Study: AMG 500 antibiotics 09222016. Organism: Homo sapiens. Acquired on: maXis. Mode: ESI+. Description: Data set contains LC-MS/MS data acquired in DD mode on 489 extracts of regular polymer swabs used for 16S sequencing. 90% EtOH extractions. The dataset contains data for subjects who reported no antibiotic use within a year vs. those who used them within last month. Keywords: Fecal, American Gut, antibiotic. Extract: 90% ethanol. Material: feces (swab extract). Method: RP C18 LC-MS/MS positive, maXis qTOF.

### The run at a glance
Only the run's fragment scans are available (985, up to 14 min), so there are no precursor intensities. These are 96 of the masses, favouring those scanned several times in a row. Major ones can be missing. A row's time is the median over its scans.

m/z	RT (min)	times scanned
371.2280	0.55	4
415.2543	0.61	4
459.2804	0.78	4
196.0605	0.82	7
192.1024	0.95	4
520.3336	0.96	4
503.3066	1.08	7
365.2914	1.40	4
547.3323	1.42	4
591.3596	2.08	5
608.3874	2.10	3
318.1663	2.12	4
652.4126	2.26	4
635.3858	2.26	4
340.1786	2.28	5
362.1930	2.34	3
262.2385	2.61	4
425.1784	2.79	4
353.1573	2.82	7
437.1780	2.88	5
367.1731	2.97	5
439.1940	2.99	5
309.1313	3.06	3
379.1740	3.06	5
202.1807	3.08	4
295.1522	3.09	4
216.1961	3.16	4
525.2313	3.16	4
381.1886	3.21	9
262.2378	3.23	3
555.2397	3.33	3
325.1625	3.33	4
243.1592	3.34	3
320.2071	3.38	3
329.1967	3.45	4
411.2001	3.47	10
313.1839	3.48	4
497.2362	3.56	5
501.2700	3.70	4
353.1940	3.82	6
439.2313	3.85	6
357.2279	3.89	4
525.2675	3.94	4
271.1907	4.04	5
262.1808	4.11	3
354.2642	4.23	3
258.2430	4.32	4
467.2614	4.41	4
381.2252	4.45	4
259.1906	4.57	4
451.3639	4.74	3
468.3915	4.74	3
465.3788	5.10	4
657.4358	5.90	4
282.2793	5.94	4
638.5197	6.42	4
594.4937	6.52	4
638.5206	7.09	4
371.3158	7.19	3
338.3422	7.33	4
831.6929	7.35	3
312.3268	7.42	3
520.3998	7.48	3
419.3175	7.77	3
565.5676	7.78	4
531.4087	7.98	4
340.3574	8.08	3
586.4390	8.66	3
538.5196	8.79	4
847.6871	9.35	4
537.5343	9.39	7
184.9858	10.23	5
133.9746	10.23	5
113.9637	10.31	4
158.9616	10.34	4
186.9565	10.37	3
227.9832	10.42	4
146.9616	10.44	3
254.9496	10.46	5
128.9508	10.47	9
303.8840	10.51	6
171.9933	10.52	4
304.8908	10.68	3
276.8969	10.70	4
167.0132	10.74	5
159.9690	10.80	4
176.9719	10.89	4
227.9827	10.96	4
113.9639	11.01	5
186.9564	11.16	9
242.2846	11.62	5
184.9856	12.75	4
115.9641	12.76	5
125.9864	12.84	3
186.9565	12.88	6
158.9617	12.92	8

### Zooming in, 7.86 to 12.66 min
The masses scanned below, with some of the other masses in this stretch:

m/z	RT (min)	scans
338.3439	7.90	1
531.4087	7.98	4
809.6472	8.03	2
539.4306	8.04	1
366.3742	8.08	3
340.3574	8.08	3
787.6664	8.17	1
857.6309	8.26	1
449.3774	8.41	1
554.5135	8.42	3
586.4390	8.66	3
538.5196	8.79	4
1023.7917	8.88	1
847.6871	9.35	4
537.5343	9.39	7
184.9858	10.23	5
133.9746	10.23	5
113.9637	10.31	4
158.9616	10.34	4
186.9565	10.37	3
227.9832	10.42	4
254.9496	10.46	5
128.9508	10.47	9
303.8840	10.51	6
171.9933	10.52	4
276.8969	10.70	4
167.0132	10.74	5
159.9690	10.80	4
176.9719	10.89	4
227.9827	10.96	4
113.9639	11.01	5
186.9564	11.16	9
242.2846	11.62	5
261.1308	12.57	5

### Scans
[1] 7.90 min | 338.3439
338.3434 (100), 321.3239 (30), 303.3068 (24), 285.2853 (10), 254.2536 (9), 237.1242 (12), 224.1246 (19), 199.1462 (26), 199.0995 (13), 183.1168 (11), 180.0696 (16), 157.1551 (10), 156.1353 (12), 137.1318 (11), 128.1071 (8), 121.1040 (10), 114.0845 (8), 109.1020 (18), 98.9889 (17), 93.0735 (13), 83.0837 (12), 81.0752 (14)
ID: Best ion formula, uncertain: C22H44NO+. A better scan would help confirm this. Some main peaks are unassigned, so the spectrum may be mixed.

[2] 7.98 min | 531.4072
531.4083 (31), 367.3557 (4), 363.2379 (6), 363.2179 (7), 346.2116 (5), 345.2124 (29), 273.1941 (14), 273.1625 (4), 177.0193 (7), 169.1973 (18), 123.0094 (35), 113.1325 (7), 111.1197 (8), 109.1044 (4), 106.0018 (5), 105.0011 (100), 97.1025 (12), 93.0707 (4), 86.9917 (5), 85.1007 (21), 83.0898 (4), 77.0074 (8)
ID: [M+H]+ of C30H58O5S; a weak lead is CCCCCCCCCCCCOC(=O)CCSCCC(=O)OCCCCCCC(O)CCCCC or something close to it. A better scan would help confirm this.
Assigned peaks:
- 85.1007 = C6H13+
- 105.0011 = C3H5O2S+
- 113.1325 = C8H17+
- 363.2179 = C18H35O5S+
- 367.3557 = C24H47O2+
- 531.4083 = precursor
Ranked candidates for C30H58O5S [M+H]+:
- CCCCCCCCCCCCOC(=O)CCSCCC(=O)OCCCCCCC(O)CCCCC, p=0.19
- Didodecyl 3,3'-sulphinylbispropionate, CCCCCCCCCCCCOC(=O)CC[S+]([O-])CCC(=O)OCCCCCCCCCCCC, p=0.10
- other, p=0.71

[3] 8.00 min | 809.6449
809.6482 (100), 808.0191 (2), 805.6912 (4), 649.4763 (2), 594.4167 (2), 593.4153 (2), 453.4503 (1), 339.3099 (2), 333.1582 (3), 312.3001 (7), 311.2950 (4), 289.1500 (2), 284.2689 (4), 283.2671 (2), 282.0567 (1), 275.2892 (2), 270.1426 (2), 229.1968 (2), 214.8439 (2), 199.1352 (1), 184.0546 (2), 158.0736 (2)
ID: Best ion formula, uncertain: C46H90NaO9+. Another ion of the same compound would help confirm this.

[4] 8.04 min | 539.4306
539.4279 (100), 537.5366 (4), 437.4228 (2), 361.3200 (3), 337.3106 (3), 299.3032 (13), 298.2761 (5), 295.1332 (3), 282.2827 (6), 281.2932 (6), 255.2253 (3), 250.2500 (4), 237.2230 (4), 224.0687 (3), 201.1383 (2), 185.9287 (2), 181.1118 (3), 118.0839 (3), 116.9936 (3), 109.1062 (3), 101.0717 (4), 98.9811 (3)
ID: Best ion formula, uncertain: C32H59O6+. This spectrum alone may not be enough to confirm it.

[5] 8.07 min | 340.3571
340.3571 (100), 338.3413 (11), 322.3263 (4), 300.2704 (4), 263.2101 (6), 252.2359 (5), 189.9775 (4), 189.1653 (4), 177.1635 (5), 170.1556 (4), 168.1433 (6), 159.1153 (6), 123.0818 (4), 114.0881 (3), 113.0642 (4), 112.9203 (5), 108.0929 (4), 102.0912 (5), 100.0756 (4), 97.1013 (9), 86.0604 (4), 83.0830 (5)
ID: Best ion formula, uncertain: C22H46NO+.

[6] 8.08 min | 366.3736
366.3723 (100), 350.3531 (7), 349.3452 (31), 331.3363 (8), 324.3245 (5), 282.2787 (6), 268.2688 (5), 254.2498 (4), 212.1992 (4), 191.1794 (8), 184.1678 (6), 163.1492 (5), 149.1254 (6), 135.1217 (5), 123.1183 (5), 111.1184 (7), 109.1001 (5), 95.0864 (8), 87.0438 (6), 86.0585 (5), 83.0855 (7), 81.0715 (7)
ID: Probably FA 24:1 amide, C24H47NO, as [M+H]+.
Assigned peaks:
- 83.0855 = C6H11+
- 95.0864 = C7H11+
- 109.1001 = C8H13+
- 191.1794 = C14H23+
- 282.2787 = C18H36NO+
- 324.3245 = C21H42NO+
- 331.3363 = C24H43+
- 349.3452 = C24H45O+
- 366.3723 = precursor

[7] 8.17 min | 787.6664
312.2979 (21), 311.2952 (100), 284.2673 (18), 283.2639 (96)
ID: [M+H]+ of C46H90O9; a weak lead is CCCCCCCCCCCCCCCCCC(=O)OCCOCCOCCOCCOCCOCCOC(=O)CCCCCCCCCCCCCCC or something close to it.
Assigned peaks:
- 283.2639 = C18H35O2+
- 311.2952 = C20H39O2+

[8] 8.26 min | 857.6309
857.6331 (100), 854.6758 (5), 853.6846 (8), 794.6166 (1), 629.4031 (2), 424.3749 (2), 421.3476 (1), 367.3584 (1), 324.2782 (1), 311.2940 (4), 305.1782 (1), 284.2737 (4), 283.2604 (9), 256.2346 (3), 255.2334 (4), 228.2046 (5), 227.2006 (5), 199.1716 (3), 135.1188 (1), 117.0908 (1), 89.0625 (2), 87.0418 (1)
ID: Best ion formula, uncertain: C46H90NaO12+. A better scan would help confirm this.

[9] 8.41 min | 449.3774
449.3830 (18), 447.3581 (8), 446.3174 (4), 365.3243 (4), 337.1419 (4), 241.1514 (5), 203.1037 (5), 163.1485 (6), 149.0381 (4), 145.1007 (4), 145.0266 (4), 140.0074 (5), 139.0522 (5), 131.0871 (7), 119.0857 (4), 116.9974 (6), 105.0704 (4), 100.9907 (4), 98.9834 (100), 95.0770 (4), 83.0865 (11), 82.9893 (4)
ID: By mass alone: 163.1485 C12H19+, 83.0865 C6H11+.

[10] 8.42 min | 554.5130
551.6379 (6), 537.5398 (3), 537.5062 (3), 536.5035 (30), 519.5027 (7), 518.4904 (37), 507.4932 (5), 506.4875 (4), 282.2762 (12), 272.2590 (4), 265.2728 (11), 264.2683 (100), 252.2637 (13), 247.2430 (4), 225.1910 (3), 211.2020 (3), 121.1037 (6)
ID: A weak lead: Cer 34:1;O3, C34H67NO4, [M+H]+. A better scan would help confirm this.
Assigned peaks:
- 264.2683 = C18H34N+
- 518.4904 = C34H64NO2+
- 536.5035 = C34H66NO3+

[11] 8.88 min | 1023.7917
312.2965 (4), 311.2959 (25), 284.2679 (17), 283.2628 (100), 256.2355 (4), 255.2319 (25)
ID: Best ion formula, uncertain: C56H111O15+.
Assigned peaks:
- 255.2319 = C16H31O2+
- 283.2628 = C18H35O2+
- 311.2959 = C20H39O2+
Ranked candidates for C56H110O15 [M+H]+:
- CCCCCCCCCCCCCCCC(=O)OCCOCCOCCOCCOCCOCCOCCOCCOCCOCCOCCOCCOC(=O)CCCCCCCCCCCCCCC, p=0.48
- other, p=0.52

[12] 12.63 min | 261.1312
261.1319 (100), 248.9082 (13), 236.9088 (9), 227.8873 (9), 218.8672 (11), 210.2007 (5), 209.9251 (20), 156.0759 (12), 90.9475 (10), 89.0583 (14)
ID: Best ion formula, uncertain: C10H22NaO6+.

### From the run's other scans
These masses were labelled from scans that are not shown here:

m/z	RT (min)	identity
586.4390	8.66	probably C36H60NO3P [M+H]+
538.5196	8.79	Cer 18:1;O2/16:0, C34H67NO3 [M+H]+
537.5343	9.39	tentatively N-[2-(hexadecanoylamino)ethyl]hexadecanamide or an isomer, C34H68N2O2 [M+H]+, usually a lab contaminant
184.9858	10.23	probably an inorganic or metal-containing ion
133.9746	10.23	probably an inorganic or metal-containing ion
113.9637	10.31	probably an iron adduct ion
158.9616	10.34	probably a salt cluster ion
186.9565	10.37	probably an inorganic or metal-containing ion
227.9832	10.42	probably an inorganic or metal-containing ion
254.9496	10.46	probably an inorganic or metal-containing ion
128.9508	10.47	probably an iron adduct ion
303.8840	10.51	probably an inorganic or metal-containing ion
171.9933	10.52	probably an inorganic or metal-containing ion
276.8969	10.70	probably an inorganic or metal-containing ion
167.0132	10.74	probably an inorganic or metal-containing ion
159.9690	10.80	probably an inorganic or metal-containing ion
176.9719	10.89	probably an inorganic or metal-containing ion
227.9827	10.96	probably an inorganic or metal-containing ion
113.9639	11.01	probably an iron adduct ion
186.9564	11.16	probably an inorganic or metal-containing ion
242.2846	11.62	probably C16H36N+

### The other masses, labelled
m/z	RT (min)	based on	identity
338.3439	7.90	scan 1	tentatively C22H44NO+ (the spectrum may be mixed)
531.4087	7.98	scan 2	tentatively CCCCCCCCCCCCOC(=O)CCSCCC(=O)OCCCCCCC(O)CCCCC or an isomer, C30H58O5S [M+H]+, usually a lab contaminant
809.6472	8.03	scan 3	tentatively C46H90NaO9+
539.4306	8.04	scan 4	tentatively C32H59O6+
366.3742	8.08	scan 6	likely FA 24:1 amide, C24H47NO [M+H]+, usually a lab contaminant
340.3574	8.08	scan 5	tentatively C22H46NO+
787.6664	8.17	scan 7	tentatively CCCCCCCCCCCCCCCCCC(=O)OCCOCCOCCOCCOCCOCCOC(=O)CCCCCCCCCCCCCCC or an isomer, C46H90O9 [M+H]+, usually a lab contaminant
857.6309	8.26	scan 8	tentatively C46H90NaO12+
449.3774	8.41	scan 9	not assigned
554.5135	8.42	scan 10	tentatively Cer 34:1;O3, C34H67NO4 [M+H]+
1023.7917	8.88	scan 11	tentatively C56H111O15+
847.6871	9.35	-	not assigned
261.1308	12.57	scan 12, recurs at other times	tentatively C10H22NaO6+ (perhaps background, or a peak's tail)